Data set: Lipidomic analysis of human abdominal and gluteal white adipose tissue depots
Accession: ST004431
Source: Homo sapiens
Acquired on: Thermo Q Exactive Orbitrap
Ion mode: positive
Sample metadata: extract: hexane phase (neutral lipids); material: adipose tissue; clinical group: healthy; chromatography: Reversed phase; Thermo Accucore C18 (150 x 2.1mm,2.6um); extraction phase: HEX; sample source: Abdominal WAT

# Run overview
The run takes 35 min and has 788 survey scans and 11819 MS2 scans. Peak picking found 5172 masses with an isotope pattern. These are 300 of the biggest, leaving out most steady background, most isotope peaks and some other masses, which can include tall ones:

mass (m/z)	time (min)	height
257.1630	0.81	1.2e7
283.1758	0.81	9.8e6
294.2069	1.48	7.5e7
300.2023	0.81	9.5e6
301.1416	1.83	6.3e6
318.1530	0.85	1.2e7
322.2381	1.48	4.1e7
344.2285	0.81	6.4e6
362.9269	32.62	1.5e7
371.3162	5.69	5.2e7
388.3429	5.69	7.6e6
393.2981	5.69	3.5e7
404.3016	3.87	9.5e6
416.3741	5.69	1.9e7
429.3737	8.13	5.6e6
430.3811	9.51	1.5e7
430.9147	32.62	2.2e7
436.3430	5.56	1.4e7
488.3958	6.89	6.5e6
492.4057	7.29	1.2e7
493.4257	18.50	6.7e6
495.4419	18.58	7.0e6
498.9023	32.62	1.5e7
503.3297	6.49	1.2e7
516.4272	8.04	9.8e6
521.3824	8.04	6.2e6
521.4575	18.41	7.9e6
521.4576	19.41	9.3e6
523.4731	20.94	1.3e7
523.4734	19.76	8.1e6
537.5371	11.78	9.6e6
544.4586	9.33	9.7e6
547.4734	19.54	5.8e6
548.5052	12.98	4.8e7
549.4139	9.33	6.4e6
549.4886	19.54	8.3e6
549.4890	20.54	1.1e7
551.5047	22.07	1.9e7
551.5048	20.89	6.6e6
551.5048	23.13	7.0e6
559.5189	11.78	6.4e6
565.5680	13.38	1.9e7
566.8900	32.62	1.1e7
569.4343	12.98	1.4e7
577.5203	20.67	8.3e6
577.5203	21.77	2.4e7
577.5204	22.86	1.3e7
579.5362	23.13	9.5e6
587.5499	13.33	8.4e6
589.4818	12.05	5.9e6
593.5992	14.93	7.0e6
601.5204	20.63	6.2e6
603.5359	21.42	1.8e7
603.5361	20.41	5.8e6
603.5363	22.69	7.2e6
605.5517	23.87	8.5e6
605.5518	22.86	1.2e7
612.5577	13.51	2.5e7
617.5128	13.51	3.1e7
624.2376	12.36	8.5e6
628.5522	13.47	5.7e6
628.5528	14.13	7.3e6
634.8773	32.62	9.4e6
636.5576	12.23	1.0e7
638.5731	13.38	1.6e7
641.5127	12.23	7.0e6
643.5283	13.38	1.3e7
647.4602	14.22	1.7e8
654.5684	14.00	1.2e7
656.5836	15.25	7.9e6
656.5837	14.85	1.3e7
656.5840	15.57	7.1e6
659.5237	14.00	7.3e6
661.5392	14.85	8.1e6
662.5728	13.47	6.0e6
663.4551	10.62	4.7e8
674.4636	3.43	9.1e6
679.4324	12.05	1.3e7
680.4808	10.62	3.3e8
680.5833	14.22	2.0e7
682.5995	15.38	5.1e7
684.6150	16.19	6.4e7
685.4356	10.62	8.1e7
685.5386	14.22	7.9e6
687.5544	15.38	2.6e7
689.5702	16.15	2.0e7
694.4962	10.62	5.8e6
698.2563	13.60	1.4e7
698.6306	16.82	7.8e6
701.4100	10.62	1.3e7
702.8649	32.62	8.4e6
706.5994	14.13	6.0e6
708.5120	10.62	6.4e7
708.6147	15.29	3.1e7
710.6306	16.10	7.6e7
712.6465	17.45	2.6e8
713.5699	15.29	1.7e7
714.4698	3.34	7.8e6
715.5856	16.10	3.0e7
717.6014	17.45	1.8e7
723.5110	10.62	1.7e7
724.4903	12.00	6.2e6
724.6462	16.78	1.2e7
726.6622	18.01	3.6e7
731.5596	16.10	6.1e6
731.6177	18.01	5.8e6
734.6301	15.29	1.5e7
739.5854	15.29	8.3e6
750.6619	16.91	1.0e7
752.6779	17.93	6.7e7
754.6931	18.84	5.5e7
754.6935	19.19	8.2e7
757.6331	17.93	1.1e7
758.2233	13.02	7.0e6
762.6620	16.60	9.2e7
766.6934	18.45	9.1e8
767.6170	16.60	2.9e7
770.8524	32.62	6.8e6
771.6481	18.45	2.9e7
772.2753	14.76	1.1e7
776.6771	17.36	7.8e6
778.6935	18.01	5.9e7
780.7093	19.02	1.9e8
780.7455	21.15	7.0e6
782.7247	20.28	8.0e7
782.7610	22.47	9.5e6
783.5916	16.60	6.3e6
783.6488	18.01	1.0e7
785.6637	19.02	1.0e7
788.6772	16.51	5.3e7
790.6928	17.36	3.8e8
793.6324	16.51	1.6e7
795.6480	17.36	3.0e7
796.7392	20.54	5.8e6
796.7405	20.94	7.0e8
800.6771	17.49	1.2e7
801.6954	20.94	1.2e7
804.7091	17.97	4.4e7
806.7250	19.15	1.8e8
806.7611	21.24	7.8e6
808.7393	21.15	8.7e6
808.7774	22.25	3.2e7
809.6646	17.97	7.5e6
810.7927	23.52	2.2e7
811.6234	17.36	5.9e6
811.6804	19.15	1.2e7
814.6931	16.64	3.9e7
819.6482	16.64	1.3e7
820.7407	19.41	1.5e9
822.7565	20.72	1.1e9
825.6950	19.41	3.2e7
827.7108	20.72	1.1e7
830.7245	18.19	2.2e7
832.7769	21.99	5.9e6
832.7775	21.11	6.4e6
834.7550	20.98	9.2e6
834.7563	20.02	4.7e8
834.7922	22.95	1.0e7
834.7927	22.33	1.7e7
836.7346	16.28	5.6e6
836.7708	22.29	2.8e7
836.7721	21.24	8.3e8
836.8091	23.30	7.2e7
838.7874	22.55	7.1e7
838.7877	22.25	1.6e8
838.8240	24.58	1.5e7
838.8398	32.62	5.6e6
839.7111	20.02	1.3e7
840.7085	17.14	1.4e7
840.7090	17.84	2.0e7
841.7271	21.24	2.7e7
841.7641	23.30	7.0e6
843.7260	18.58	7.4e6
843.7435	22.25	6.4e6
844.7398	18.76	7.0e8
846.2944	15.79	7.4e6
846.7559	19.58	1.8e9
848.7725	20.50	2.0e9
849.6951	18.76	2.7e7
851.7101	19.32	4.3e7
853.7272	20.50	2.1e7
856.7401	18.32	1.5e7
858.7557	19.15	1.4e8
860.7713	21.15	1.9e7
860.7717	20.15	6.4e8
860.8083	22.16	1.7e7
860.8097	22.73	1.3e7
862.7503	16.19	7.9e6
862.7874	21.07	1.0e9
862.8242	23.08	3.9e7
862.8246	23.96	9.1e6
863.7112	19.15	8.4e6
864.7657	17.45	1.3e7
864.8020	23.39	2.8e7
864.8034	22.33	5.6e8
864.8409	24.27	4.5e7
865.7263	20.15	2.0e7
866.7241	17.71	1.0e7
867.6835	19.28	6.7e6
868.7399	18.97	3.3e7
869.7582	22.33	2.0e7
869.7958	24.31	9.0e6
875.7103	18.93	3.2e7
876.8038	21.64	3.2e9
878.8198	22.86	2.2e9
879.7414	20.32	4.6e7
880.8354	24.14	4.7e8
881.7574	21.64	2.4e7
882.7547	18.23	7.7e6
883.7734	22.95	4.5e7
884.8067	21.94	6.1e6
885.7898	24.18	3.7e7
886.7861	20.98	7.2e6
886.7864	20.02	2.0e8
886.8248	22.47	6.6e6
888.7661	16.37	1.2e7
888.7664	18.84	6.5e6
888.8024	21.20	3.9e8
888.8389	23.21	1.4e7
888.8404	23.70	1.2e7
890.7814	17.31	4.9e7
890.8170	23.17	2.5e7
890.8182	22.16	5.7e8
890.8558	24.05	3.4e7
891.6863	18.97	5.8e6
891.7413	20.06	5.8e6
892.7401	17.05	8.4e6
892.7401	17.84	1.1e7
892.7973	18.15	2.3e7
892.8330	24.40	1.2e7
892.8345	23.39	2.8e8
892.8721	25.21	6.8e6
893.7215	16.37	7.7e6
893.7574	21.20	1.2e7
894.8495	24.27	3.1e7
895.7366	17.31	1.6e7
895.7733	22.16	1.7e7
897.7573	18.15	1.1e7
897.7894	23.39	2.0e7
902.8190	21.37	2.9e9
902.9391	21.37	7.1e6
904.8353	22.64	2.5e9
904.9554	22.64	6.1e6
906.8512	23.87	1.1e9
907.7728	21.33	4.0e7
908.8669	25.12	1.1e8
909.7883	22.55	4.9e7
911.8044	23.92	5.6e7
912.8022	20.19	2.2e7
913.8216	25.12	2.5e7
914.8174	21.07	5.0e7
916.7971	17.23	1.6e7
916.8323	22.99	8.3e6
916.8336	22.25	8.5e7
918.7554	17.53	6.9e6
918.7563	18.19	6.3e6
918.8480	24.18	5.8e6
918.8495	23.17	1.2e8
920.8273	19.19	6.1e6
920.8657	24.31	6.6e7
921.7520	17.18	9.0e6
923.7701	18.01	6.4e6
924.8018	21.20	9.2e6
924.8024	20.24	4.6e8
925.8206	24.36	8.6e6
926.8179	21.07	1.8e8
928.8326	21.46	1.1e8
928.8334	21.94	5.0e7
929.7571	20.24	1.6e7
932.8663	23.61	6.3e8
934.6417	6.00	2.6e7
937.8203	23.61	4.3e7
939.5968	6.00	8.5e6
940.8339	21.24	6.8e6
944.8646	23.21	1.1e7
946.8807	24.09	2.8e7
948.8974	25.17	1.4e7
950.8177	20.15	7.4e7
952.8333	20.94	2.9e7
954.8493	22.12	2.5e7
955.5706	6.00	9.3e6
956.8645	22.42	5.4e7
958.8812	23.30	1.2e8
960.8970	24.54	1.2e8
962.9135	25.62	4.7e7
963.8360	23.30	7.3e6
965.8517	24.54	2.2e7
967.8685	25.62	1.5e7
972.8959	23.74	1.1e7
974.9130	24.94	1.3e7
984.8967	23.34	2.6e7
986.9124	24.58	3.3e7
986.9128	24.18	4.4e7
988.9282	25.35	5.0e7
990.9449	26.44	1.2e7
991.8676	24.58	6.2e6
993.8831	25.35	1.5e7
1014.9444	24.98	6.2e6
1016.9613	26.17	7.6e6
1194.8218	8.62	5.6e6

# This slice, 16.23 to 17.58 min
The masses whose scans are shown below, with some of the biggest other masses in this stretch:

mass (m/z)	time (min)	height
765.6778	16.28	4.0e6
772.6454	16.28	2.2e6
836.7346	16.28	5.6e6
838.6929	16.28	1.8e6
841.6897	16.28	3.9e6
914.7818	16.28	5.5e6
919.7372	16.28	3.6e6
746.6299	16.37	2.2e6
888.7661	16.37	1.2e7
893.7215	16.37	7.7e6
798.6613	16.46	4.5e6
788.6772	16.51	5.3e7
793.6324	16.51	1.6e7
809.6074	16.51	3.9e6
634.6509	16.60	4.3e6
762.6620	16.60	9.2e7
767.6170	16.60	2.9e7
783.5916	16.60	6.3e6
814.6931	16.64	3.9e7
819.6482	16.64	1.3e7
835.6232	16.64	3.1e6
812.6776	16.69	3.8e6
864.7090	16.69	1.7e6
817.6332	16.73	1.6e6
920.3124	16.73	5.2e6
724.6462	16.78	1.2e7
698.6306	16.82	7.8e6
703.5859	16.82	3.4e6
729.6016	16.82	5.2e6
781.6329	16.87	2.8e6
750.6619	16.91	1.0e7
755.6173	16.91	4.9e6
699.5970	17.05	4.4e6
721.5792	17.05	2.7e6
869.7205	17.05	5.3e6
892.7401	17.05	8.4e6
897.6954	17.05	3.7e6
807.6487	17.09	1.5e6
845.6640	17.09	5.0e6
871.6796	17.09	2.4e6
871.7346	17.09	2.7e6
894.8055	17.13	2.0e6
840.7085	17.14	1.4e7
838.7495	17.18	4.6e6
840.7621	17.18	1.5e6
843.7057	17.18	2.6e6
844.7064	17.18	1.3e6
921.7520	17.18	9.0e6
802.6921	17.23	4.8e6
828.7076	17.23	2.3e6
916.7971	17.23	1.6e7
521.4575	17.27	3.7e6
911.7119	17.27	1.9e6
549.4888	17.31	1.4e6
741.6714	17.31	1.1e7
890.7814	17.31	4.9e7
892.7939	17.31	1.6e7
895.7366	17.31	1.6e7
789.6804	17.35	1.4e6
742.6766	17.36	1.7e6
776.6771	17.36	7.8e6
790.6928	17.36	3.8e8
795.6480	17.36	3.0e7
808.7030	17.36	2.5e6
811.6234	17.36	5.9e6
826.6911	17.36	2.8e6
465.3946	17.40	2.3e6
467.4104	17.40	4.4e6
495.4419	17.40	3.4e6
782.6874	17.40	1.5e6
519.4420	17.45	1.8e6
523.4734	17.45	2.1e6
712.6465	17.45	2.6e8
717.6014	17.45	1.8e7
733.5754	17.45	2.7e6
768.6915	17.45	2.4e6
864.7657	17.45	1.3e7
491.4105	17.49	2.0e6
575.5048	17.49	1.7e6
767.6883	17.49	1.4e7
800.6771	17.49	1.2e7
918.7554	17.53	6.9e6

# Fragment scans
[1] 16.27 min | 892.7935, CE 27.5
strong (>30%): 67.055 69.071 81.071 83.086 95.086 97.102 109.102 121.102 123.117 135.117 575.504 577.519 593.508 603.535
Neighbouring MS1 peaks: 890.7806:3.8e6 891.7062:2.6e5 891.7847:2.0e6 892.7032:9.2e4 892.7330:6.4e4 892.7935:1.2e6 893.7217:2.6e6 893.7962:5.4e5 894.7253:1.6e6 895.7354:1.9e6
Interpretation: Ion formula probably C55H106NO7+.
Annotated peaks: m/z 109.102 C8H13+; m/z 97.102 C7H13+; m/z 95.086 C7H11+; m/z 83.086 C6H11+; m/z 81.071 C6H9+; m/z 69.071 C5H9+; m/z 67.055 C5H7+

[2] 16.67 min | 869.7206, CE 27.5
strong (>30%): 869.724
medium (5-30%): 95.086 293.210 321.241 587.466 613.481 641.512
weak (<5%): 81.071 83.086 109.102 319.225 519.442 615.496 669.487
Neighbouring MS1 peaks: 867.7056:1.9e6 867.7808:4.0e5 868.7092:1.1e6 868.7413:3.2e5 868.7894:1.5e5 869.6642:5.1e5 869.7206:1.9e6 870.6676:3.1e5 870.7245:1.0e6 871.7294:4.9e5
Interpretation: Ion formula C53H98NaO7+; adduct and structure open. Likely class: Glycerolipids.
Annotated peaks: m/z 869.724 precursor; m/z 641.512 C39H70NaO5+; m/z 587.466 C35H64NaO5+; m/z 321.241 C18H34NaO3+; m/z 319.225 C18H32NaO3+; m/z 293.210 C16H30NaO3+; m/z 109.102 C8H13+; m/z 95.086 C7H11+; m/z 83.086 C6H11+; m/z 81.071 C6H9+

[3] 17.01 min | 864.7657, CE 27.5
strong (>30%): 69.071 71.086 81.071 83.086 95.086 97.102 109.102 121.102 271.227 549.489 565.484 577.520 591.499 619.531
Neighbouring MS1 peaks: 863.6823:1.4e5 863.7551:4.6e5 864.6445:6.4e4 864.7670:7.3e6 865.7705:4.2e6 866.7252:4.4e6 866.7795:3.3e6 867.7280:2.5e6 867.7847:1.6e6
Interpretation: Ion formula probably C53H102NO7+.
Annotated peaks: m/z 619.531 C39H71O5+; m/z 591.499 C37H67O5+; m/z 577.520 C37H69O4+; m/z 565.484 C35H65O5+; m/z 549.489 C35H65O4+; m/z 271.227 C16H31O3+; m/z 109.102 C8H13+; m/z 97.102 C7H13+; m/z 95.086 C7H11+; m/z 83.086 C6H11+; m/z 81.071 C6H9+; m/z 71.086 C5H11+; m/z 69.071 C5H9+

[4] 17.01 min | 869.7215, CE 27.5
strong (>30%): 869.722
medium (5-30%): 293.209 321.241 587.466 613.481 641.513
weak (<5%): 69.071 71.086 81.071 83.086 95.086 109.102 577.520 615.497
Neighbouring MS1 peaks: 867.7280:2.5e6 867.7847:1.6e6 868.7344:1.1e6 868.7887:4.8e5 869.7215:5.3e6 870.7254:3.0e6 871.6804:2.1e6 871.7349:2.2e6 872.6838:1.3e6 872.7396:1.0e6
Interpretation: Ion formula probably C53H98NaO7+.
Annotated peaks: m/z 869.722 precursor; m/z 641.513 C39H70NaO5+; m/z 615.497 C37H68NaO5+; m/z 613.481 C37H66NaO5+; m/z 587.466 C35H64NaO5+; m/z 577.520 C35H70NaO4+; m/z 321.241 C18H34NaO3+; m/z 293.209 C16H30NaO3+; m/z 109.102 C8H13+; m/z 95.086 C7H11+; m/z 83.086 C6H11+; m/z 81.071 C6H9+; m/z 71.086 C5H11+; m/z 69.071 C5H9+

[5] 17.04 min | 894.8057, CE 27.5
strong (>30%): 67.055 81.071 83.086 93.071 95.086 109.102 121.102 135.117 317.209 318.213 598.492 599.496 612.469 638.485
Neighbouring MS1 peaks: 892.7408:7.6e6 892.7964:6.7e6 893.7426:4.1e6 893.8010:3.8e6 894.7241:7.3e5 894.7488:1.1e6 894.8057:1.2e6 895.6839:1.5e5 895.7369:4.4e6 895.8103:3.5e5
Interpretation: Ion formula probably C55H106NO7+. The spectrum may be mixed.

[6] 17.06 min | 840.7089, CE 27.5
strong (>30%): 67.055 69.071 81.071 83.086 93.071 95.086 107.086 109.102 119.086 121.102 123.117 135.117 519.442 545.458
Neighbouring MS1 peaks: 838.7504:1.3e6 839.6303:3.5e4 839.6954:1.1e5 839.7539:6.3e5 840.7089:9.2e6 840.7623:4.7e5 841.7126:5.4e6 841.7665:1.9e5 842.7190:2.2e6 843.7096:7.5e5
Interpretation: Lipid: TG 50:6 (C53H90O6, [M+NH4]+). Only the total of carbons and double bonds is known.
Annotated peaks: m/z 545.458 C35H61O4+; m/z 519.442 C33H59O4+; m/z 119.086 C9H11+; m/z 109.102 C8H13+; m/z 107.086 C8H11+; m/z 95.086 C7H11+; m/z 93.071 C7H9+; m/z 83.086 C6H11+; m/z 81.071 C6H9+; m/z 69.071 C5H9+; m/z 67.055 C5H7+

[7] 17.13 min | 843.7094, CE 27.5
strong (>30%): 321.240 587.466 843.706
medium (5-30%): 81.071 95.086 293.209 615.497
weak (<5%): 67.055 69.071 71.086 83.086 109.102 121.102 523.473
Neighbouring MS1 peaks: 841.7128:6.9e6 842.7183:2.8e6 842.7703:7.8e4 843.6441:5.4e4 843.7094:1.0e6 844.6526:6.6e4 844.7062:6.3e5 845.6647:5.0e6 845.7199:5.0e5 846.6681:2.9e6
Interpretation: Ion formula probably C51H96NaO7+.
Annotated peaks: m/z 843.706 precursor; m/z 615.497 C37H68NaO5+; m/z 587.466 C35H64NaO5+; m/z 321.240 C18H34NaO3+; m/z 293.209 C16H30NaO3+; m/z 109.102 C8H13+; m/z 95.086 C7H11+; m/z 83.086 C6H11+; m/z 81.071 C6H9+; m/z 71.086 C5H11+; m/z 69.071 C5H9+; m/z 67.055 C5H7+

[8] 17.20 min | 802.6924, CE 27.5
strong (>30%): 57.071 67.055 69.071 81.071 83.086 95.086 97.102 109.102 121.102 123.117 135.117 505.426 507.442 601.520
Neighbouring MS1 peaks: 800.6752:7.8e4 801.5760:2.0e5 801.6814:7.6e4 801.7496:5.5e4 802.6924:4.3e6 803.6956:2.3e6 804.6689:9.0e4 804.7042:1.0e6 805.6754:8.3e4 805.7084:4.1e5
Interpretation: Level 3: TG 47:4 | C50H88O6 | [M+NH4]+.
Annotated peaks: m/z 601.520 C39H69O4+; m/z 507.442 C32H59O4+; m/z 505.426 C32H57O4+; m/z 109.102 C8H13+; m/z 97.102 C7H13+; m/z 95.086 C7H11+; m/z 83.086 C6H11+; m/z 81.071 C6H9+; m/z 69.071 C5H9+; m/z 67.055 C5H7+; m/z 57.071 C4H9+

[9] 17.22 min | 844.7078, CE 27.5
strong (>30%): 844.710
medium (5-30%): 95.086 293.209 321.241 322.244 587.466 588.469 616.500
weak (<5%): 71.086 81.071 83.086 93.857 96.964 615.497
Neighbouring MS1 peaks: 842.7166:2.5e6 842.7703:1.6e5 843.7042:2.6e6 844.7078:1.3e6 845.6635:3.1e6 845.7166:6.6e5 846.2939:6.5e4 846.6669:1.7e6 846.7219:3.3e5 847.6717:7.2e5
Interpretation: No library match. No confident formula. Fragments with one fitting formula: 95.086 C7H11+, 83.086 C6H11+, 81.071 C6H9+, 71.086 C5H11+.

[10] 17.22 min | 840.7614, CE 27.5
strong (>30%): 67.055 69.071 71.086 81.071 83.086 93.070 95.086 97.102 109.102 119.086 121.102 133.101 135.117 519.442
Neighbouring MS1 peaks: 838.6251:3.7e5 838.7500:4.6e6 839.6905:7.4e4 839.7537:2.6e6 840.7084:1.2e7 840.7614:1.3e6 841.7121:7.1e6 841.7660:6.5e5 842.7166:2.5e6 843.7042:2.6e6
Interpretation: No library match. No confident formula. Fragments with one fitting formula: 133.101 C10H13+, 119.086 C9H11+, 109.102 C8H13+, 97.102 C7H13+, 95.086 C7H11+, 93.070 C7H9+, 83.086 C6H11+, 81.071 C6H9+, 71.086 C5H11+, 69.071 C5H9+, 67.055 C5H7+. The spectrum may be mixed.

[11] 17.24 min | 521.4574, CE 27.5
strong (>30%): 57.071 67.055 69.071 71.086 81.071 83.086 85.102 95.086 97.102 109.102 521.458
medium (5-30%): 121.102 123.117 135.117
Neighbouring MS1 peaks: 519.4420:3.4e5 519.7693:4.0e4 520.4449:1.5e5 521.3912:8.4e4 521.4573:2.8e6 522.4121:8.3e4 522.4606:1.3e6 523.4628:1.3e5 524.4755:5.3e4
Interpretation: Ion formula C33H61O4+; adduct and structure open. Likely class: Glycerolipids.
Annotated peaks: m/z 521.458 precursor; m/z 109.102 C8H13+; m/z 97.102 C7H13+; m/z 95.086 C7H11+; m/z 85.102 C6H13+; m/z 83.086 C6H11+; m/z 81.071 C6H9+; m/z 71.086 C5H11+; m/z 69.071 C5H9+; m/z 67.055 C5H7+; m/z 57.071 C4H9+

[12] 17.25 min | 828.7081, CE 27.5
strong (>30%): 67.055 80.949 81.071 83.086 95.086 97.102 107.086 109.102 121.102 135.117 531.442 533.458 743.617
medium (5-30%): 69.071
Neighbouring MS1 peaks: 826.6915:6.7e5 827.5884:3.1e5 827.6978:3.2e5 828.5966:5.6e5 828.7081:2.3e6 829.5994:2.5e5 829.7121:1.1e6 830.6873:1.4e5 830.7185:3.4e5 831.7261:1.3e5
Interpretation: Level 3: TG 49:5 | C52H90O6 | [M+NH4]+.
Annotated peaks: m/z 533.458 C34H61O4+; m/z 531.442 C34H59O4+; m/z 109.102 C8H13+; m/z 107.086 C8H11+; m/z 97.102 C7H13+; m/z 95.086 C7H11+; m/z 83.086 C6H11+; m/z 81.071 C6H9+; m/z 69.071 C5H9+; m/z 67.055 C5H7+

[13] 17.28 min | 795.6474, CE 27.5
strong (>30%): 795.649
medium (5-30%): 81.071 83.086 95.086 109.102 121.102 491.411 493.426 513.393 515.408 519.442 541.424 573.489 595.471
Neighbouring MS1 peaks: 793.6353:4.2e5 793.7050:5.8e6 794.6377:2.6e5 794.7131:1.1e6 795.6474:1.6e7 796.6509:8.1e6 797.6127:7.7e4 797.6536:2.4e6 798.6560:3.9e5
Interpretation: Ion formula probably C49H88NaO6+.
Annotated peaks: m/z 795.649 precursor; m/z 595.471 C37H64NaO4+; m/z 541.424 C33H58NaO4+; m/z 515.408 C31H56NaO4+; m/z 513.393 C31H54NaO4+; m/z 109.102 C8H13+; m/z 95.086 C7H11+; m/z 83.086 C6H11+; m/z 81.071 C6H9+

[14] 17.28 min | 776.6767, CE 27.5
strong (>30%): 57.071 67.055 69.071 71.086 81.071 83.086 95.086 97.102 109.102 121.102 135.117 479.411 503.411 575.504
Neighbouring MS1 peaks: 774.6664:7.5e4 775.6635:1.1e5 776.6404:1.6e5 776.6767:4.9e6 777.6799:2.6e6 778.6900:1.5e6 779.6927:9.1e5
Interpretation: Lipid: TG 45:3 (C48H86O6, [M+NH4]+).
Annotated peaks: m/z 575.504 C37H67O4+; m/z 503.411 C32H55O4+; m/z 479.411 C30H55O4+; m/z 109.102 C8H13+; m/z 97.102 C7H13+; m/z 95.086 C7H11+; m/z 83.086 C6H11+; m/z 81.071 C6H9+; m/z 71.086 C5H11+; m/z 69.071 C5H9+; m/z 67.055 C5H7+; m/z 57.071 C4H9+

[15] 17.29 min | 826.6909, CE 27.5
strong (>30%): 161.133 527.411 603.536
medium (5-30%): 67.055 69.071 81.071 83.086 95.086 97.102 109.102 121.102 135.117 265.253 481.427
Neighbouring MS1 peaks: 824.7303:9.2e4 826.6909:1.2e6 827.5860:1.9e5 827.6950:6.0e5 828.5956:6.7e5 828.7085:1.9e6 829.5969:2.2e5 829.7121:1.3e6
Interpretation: Ion formula probably C52H92NO6+.
Annotated peaks: m/z 603.536 C39H71O4+; m/z 527.411 C34H55O4+; m/z 481.427 C30H57O4+; m/z 265.253 C18H33O+; m/z 161.133 C12H17+; m/z 109.102 C8H13+; m/z 97.102 C7H13+; m/z 95.086 C7H11+; m/z 83.086 C6H11+; m/z 81.071 C6H9+; m/z 69.071 C5H9+; m/z 67.055 C5H7+

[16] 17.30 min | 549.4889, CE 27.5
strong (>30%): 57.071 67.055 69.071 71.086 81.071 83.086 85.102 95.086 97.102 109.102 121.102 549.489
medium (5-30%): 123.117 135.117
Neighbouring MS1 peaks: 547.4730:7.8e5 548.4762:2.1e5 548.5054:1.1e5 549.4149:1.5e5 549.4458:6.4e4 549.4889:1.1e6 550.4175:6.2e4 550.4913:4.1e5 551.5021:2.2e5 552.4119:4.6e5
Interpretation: Ion formula C35H65O4+; adduct and structure open. Likely class: Glycerolipids.
Annotated peaks: m/z 549.489 precursor; m/z 109.102 C8H13+; m/z 97.102 C7H13+; m/z 95.086 C7H11+; m/z 85.102 C6H13+; m/z 83.086 C6H11+; m/z 81.071 C6H9+; m/z 71.086 C5H11+; m/z 69.071 C5H9+; m/z 67.055 C5H7+; m/z 57.071 C4H9+

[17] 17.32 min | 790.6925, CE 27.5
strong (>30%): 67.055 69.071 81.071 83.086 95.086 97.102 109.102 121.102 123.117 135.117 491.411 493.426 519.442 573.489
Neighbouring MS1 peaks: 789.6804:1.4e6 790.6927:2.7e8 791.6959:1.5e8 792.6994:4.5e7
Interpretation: Elutes with scan 13, and the two masses fit one molecule, C49H88O6, as [M+Na]+ there and [M+NH4]+ here. triacylglycerol; TG 46:3; C49H88O6; [M+NH4]+.
Annotated peaks: m/z 573.489 C37H65O4+; m/z 519.442 C33H59O4+; m/z 493.426 C31H57O4+; m/z 491.411 C31H55O4+; m/z 109.102 C8H13+; m/z 97.102 C7H13+; m/z 95.086 C7H11+; m/z 83.086 C6H11+; m/z 81.071 C6H9+; m/z 69.071 C5H9+; m/z 67.055 C5H7+

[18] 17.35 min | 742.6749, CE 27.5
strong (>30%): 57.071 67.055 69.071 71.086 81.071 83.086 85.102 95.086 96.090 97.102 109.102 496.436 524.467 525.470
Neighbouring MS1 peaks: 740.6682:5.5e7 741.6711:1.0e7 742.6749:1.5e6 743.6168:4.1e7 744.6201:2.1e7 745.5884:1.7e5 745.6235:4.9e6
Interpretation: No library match. No confident formula. Fragments with one fitting formula: 109.102 C8H13+, 97.102 C7H13+, 95.086 C7H11+, 85.102 C6H13+, 83.086 C6H11+, 81.071 C6H9+, 71.086 C5H11+, 69.071 C5H9+, 67.055 C5H7+.

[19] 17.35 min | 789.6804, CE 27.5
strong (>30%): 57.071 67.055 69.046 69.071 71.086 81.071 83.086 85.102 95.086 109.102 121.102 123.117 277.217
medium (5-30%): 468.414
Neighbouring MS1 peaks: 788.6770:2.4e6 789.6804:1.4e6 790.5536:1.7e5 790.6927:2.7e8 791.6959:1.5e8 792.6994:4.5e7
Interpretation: Ion formula probably C49H90NO6+.

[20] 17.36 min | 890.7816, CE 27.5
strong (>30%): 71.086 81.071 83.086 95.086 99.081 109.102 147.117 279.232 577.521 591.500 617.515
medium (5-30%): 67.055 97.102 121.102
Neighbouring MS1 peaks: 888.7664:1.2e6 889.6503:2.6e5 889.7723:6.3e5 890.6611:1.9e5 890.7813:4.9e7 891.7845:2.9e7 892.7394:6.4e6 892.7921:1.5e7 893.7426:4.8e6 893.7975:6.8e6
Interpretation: Ion formula probably C55H104NO7+.
Annotated peaks: m/z 617.515 C39H69O5+; m/z 591.500 C37H67O5+; m/z 577.521 C37H69O4+; m/z 279.232 C18H31O2+; m/z 147.117 C11H15+; m/z 109.102 C8H13+; m/z 99.081 C6H11O+; m/z 97.102 C7H13+; m/z 95.086 C7H11+; m/z 83.086 C6H11+; m/z 81.071 C6H9+; m/z 71.086 C5H11+; m/z 67.055 C5H7+

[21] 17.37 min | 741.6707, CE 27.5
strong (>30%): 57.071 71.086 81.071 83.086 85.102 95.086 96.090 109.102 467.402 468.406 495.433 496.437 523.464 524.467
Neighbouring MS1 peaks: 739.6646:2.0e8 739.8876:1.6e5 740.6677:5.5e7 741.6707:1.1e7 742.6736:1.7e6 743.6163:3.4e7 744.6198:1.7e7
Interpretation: Ion formula C44H89N2O6+; adduct and structure open. This ion alone may not settle the call.
Annotated peaks: m/z 496.437 C30H58NO4+; m/z 468.406 C28H54NO4+; m/z 109.102 C8H13+; m/z 95.086 C7H11+; m/z 85.102 C6H13+; m/z 83.086 C6H11+; m/z 81.071 C6H9+; m/z 71.086 C5H11+; m/z 57.071 C4H9+

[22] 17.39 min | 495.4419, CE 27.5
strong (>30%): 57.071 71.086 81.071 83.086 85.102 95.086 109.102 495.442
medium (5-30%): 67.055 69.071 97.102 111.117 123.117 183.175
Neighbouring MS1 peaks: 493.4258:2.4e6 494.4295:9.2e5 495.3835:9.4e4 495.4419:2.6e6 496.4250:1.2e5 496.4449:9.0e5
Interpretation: Ion formula C31H59O4+; adduct and structure open. Likely class: Glycerolipids. May be an in-source fragment.
Annotated peaks: m/z 495.442 precursor; m/z 183.175 C12H23O+; m/z 111.117 C8H15+; m/z 109.102 C8H13+; m/z 97.102 C7H13+; m/z 95.086 C7H11+; m/z 85.102 C6H13+; m/z 83.086 C6H11+; m/z 81.071 C6H9+; m/z 71.086 C5H11+; m/z 69.071 C5H9+; m/z 67.055 C5H7+; m/z 57.071 C4H9+

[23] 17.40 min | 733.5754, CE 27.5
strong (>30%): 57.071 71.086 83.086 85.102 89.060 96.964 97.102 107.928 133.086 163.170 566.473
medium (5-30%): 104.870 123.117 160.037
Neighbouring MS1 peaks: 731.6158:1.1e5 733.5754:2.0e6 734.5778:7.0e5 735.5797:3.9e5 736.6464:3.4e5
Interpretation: Ion formula probably C43H82KO6+.
Annotated peaks: m/z 97.102 C7H13+; m/z 85.102 C6H13+; m/z 83.086 C6H11+; m/z 71.086 C5H11+; m/z 57.071 C4H9+

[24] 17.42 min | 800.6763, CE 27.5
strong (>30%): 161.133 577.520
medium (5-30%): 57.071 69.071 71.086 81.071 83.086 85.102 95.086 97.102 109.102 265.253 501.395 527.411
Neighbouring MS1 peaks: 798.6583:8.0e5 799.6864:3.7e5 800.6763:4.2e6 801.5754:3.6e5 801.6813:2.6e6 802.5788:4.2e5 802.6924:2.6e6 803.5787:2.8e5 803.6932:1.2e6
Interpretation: Ion formula probably C50H90NO6+.
Annotated peaks: m/z 577.520 C37H69O4+; m/z 527.411 C34H55O4+; m/z 501.395 C32H53O4+; m/z 265.253 C18H33O+; m/z 161.133 C12H17+; m/z 109.102 C8H13+; m/z 97.102 C7H13+; m/z 95.086 C7H11+; m/z 85.102 C6H13+; m/z 83.086 C6H11+; m/z 81.071 C6H9+; m/z 71.086 C5H11+; m/z 69.071 C5H9+; m/z 57.071 C4H9+

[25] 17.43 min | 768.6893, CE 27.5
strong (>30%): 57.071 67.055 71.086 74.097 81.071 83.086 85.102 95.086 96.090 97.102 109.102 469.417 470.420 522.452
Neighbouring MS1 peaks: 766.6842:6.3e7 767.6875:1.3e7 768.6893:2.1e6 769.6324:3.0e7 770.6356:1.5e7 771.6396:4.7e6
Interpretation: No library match. No confident formula. Fragments with one fitting formula: 109.102 C8H13+, 97.102 C7H13+, 95.086 C7H11+, 85.102 C6H13+, 83.086 C6H11+, 81.071 C6H9+, 74.097 C4H12N+, 71.086 C5H11+, 67.055 C5H7+.

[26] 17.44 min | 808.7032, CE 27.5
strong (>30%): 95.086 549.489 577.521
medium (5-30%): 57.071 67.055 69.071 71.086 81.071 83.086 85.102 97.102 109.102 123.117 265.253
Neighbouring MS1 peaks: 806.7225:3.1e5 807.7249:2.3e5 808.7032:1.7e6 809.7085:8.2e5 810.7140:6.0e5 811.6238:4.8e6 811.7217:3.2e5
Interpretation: Ion formula C49H94NO7+; adduct and structure open. This ion alone may not settle the call.
Annotated peaks: m/z 577.521 C37H69O4+; m/z 549.489 C35H65O4+; m/z 265.253 C18H33O+; m/z 109.102 C8H13+; m/z 97.102 C7H13+; m/z 95.086 C7H11+; m/z 85.102 C6H13+; m/z 83.086 C6H11+; m/z 81.071 C6H9+; m/z 71.086 C5H11+; m/z 69.071 C5H9+; m/z 67.055 C5H7+; m/z 57.071 C4H9+

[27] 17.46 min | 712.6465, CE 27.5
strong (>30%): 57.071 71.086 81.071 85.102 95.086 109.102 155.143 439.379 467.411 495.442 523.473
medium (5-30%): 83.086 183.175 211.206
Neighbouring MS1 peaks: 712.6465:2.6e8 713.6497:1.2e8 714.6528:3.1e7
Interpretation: Elutes with scan 23, and together they fit one molecule, C43H82O6, as [M+K]+ there and [M+NH4]+ here. Lipid: TG 40:0 (C43H82O6, [M+NH4]+).
Annotated peaks: m/z 523.473 C33H63O4+ (C10H23NO2 lost); m/z 495.442 C31H59O4+; m/z 467.411 C29H55O4+; m/z 439.379 C27H51O4+; m/z 211.206 C14H27O+; m/z 183.175 C12H23O+; m/z 155.143 C10H19O+; m/z 109.102 C8H13+; m/z 95.086 C7H11+; m/z 85.102 C6H13+; m/z 83.086 C6H11+; m/z 81.071 C6H9+; m/z 71.086 C5H11+; m/z 57.071 C4H9+

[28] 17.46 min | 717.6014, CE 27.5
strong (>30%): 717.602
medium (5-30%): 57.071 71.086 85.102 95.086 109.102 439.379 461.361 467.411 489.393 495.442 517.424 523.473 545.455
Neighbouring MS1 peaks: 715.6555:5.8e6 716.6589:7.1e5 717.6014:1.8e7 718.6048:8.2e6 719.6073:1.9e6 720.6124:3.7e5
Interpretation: Elutes with scan 27, and the two masses fit one molecule, C43H82O6, as [M+NH4]+ there and [M+Na]+ here. That would make the ion C43H82NaO6+.
Annotated peaks: m/z 717.602 precursor; m/z 545.455 C33H62NaO4+ (C10H20O2 lost); m/z 517.424 C31H58NaO4+; m/z 489.393 C29H54NaO4+; m/z 461.361 C27H50NaO4+; m/z 109.102 C8H13+; m/z 95.086 C7H11+; m/z 85.102 C6H13+; m/z 71.086 C5H11+; m/z 57.071 C4H9+

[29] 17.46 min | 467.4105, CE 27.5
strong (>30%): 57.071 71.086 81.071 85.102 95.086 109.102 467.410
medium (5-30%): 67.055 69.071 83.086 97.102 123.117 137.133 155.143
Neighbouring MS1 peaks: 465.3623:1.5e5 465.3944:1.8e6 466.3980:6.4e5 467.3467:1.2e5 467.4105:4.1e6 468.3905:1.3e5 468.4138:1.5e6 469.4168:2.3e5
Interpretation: Elutes with scan 27, whose fragments include this mass, so it may be a piece broken off in the ion source. Without that clue: Ion formula C29H55O4+; adduct and structure open. Likely class: Glycerolipids. May be an in-source fragment.
Annotated peaks: m/z 467.410 precursor; m/z 155.143 C10H19O+; m/z 109.102 C8H13+; m/z 97.102 C7H13+; m/z 95.086 C7H11+; m/z 85.102 C6H13+; m/z 83.086 C6H11+; m/z 81.071 C6H9+; m/z 71.086 C5H11+; m/z 69.071 C5H9+; m/z 67.055 C5H7+; m/z 57.071 C4H9+

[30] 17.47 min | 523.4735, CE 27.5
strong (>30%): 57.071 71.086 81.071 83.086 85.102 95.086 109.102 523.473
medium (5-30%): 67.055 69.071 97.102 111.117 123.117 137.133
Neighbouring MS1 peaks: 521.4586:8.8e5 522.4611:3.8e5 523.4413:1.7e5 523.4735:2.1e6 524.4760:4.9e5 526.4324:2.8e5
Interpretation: Ion formula C33H63O4+; adduct and structure open. Likely class: Glycerolipids.
Annotated peaks: m/z 523.473 precursor; m/z 111.117 C8H15+; m/z 109.102 C8H13+; m/z 97.102 C7H13+; m/z 95.086 C7H11+; m/z 85.102 C6H13+; m/z 83.086 C6H11+; m/z 81.071 C6H9+; m/z 71.086 C5H11+; m/z 69.071 C5H9+; m/z 67.055 C5H7+; m/z 57.071 C4H9+

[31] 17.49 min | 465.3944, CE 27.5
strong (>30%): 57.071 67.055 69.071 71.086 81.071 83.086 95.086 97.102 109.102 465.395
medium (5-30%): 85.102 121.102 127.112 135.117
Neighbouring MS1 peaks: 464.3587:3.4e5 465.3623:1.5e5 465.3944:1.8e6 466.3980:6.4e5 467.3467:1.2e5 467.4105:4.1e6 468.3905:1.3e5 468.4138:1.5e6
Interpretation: Ion formula C29H53O4+; adduct and structure open. Likely class: Glycerolipids. May be an in-source fragment.
Annotated peaks: m/z 465.395 precursor; m/z 127.112 C8H15O+; m/z 109.102 C8H13+; m/z 97.102 C7H13+; m/z 95.086 C7H11+; m/z 85.102 C6H13+; m/z 83.086 C6H11+; m/z 81.071 C6H9+; m/z 71.086 C5H11+; m/z 69.071 C5H9+; m/z 67.055 C5H7+; m/z 57.071 C4H9+

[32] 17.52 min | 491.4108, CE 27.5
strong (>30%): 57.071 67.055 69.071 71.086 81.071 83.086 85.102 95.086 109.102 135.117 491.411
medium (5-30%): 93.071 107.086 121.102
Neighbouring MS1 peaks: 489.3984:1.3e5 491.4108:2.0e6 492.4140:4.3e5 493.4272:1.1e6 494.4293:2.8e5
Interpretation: Ion formula C31H55O4+; adduct and structure open. Likely class: Glycerolipids.
Annotated peaks: m/z 491.411 precursor; m/z 109.102 C8H13+; m/z 107.086 C8H11+; m/z 95.086 C7H11+; m/z 93.071 C7H9+; m/z 85.102 C6H13+; m/z 83.086 C6H11+; m/z 81.071 C6H9+; m/z 71.086 C5H11+; m/z 69.071 C5H9+; m/z 67.055 C5H7+; m/z 57.071 C4H9+

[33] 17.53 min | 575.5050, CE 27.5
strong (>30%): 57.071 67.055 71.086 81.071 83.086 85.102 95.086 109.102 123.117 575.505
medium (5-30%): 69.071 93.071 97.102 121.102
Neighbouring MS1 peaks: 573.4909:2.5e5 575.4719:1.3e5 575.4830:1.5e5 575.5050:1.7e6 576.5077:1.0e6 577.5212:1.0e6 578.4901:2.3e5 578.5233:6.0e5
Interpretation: Ion formula C37H67O4+; adduct and structure open. Likely class: Glycerolipids.
Annotated peaks: m/z 575.505 precursor; m/z 109.102 C8H13+; m/z 97.102 C7H13+; m/z 95.086 C7H11+; m/z 93.071 C7H9+; m/z 85.102 C6H13+; m/z 83.086 C6H11+; m/z 81.071 C6H9+; m/z 71.086 C5H11+; m/z 69.071 C5H9+; m/z 67.055 C5H7+; m/z 57.071 C4H9+

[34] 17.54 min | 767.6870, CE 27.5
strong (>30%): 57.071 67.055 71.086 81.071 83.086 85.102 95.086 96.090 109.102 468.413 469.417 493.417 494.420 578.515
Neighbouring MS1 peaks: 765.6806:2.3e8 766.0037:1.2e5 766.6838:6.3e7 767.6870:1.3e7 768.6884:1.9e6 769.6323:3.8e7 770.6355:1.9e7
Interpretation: Ion formula probably C46H91N2O6+. This ion alone may not settle the call.
Annotated peaks: m/z 109.102 C8H13+; m/z 95.086 C7H11+; m/z 85.102 C6H13+; m/z 83.086 C6H11+; m/z 81.071 C6H9+; m/z 71.086 C5H11+; m/z 67.055 C5H7+; m/z 57.071 C4H9+

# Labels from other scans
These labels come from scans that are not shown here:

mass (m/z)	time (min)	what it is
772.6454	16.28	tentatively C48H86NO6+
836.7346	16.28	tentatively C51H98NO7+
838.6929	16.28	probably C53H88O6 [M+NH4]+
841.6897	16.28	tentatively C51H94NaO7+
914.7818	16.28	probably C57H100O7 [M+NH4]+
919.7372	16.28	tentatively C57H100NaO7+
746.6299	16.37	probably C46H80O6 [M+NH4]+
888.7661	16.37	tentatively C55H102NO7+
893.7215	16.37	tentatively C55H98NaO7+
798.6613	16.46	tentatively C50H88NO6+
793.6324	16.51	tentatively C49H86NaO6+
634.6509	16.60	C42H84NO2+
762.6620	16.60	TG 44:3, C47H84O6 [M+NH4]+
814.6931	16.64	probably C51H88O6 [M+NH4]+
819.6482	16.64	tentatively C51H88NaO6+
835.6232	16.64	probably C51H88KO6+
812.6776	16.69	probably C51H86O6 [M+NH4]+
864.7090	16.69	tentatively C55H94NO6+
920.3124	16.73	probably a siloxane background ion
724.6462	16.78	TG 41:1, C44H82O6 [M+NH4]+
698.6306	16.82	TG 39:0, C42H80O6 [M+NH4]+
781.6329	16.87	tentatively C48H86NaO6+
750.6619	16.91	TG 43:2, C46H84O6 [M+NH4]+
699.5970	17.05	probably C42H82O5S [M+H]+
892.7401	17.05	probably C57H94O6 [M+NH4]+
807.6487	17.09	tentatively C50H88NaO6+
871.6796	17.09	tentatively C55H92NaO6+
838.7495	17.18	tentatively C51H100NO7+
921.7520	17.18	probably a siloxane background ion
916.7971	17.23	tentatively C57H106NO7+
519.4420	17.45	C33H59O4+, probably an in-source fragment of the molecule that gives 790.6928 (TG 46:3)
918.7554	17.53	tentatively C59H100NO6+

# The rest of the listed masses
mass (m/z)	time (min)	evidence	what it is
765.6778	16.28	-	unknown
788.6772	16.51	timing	probably [M+NH4]+ of the molecule that gives 793.6324 (tentatively C49H86O6)
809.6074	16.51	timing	probably [M+K]+ of the molecule that gives 793.6324 (tentatively C49H86O6)
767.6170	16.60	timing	probably [M+Na]+ of the molecule that gives 762.6620 (TG 44:3)
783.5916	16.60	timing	probably [M+K]+ of the molecule that gives 762.6620 (TG 44:3)
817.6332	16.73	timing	probably [M+Na]+ of the molecule that gives 812.6776 (C51H86O6)
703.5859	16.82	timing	probably [M+Na]+ of the molecule that gives 698.6306 (TG 39:0)
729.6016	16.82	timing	probably [M+Na]+ of the molecule that gives 724.6462 (TG 41:1)
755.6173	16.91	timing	probably [M+Na]+ of the molecule that gives 750.6619 (TG 43:2)
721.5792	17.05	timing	probably [M+Na]+ of the molecule that gives 699.5970 (C42H82O5S)
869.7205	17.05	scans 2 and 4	C53H98NaO7+
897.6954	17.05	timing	probably [M+Na]+ of the molecule that gives 892.7401 (C57H94O6)
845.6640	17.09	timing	probably [M+Na]+ of the molecule that gives 840.7085 (TG 50:6)
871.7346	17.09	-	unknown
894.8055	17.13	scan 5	perhaps an isotope peak of C55H106NO7+
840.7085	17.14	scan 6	TG 50:6, C53H90O6 [M+NH4]+
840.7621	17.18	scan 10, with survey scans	probably an isotope peak of 838.7495
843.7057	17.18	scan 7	tentatively C51H96NaO7+
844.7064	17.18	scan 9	unknown
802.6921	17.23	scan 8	TG 47:4, C50H88O6 [M+NH4]+
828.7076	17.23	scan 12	TG 49:5, C52H90O6 [M+NH4]+
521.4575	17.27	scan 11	C33H61O4+
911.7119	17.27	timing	probably [M+K]+ of the molecule that gives 890.7814 (tentatively C55H100O7)
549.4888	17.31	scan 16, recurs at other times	C35H65O4+ (perhaps background, or a peak's tail)
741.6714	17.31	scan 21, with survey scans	probably an isotope peak of 738.6622, and not the ion that its scan alone suggests
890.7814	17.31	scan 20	tentatively C55H104NO7+, which with 895.7366 and 911.7119 fits [M+NH4]+ of C55H100O7
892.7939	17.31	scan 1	tentatively C55H106NO7+
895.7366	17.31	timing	probably [M+Na]+ of the molecule that gives 890.7814 (tentatively C55H100O7)
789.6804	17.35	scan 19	perhaps an isotope peak of C49H90NO6+
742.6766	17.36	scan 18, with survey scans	probably an isotope peak of 738.6622
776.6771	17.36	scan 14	TG 45:3, C48H86O6 [M+NH4]+
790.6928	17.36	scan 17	TG 46:3, C49H88O6 [M+NH4]+
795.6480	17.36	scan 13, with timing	probably [M+Na]+ of the molecule that gives 790.6928 (TG 46:3)
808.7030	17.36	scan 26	probably C49H94NO7+
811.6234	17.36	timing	probably [M+K]+ of the molecule that gives 790.6928 (TG 46:3)
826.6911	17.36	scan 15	tentatively C52H92NO6+
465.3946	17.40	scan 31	C29H53O4+
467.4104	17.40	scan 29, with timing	C29H55O4+, probably an in-source fragment of the molecule that gives 712.6465 (TG 40:0)
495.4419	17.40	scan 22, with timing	C31H59O4+, probably an in-source fragment of the molecule that gives 712.6465 (TG 40:0)
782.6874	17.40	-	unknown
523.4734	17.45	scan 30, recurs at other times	C33H63O4+ (perhaps background, or a peak's tail)
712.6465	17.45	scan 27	TG 40:0, C43H82O6 [M+NH4]+
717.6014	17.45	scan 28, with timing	probably [M+Na]+ of the molecule that gives 712.6465 (TG 40:0)
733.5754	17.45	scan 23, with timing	probably [M+K]+ of the molecule that gives 712.6465 (TG 40:0)
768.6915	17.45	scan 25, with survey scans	probably an isotope peak of 764.6776
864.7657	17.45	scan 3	tentatively C53H102NO7+
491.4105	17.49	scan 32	C31H55O4+
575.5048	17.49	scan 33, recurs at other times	C37H67O4+ (perhaps background, or a peak's tail)
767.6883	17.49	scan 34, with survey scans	probably an isotope peak of 764.6776, and not the ion that its scan alone suggests
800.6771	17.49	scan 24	tentatively C50H90NO6+

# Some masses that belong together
- At 16.51 min, 3 masses probably come from one molecule, C49H86O6: 793.6324 [M+Na]+, 788.6772 [M+NH4]+ and 809.6074 [M+K]+.
- At 16.60 min, 3 masses probably come from one molecule, TG 44:3 (C47H84O6): 762.6620 [M+NH4]+, 767.6170 [M+Na]+ and 783.5916 [M+K]+.
- At 16.69 min, 2 masses probably come from one molecule, C51H86O6: 812.6776 [M+NH4]+ and 817.6332 [M+Na]+.
- At 16.78 min, 2 masses probably come from one molecule, TG 41:1 (C44H82O6): 724.6462 [M+NH4]+ and 729.6016 [M+Na]+.
- At 16.82 min, 2 masses probably come from one molecule, TG 39:0 (C42H80O6): 698.6306 [M+NH4]+ and 703.5859 [M+Na]+.
- At 16.91 min, 2 masses probably come from one molecule, TG 43:2 (C46H84O6): 750.6619 [M+NH4]+ and 755.6173 [M+Na]+.
- At 17.05 min, 2 masses probably come from one molecule, C57H94O6: 892.7401 [M+NH4]+ and 897.6954 [M+Na]+.
- At 17.05 min, 2 masses probably come from one molecule, C42H82O5S: 699.5970 [M+H]+ and 721.5792 [M+Na]+.
- At 17.14 min, 2 masses probably come from one molecule, TG 50:6 (C53H90O6): 840.7085 [M+NH4]+ and 845.6640 [M+Na]+.
- At 17.31 min, 3 masses probably come from one molecule, C55H100O7: 890.7814 [M+NH4]+, 895.7366 [M+Na]+ and 911.7119 [M+K]+.
- At 17.36 min, 4 masses probably come from one molecule, TG 46:3 (C49H88O6): 790.6928 [M+NH4]+, 795.6480 [M+Na]+, 811.6234 [M+K]+ and 519.4420 fragment.
- At 17.45 min, 5 masses probably come from one molecule, TG 40:0 (C43H82O6): 712.6465 [M+NH4]+, 717.6014 [M+Na]+, 733.5754 [M+K]+, 467.4104 fragment and 495.4419 fragment.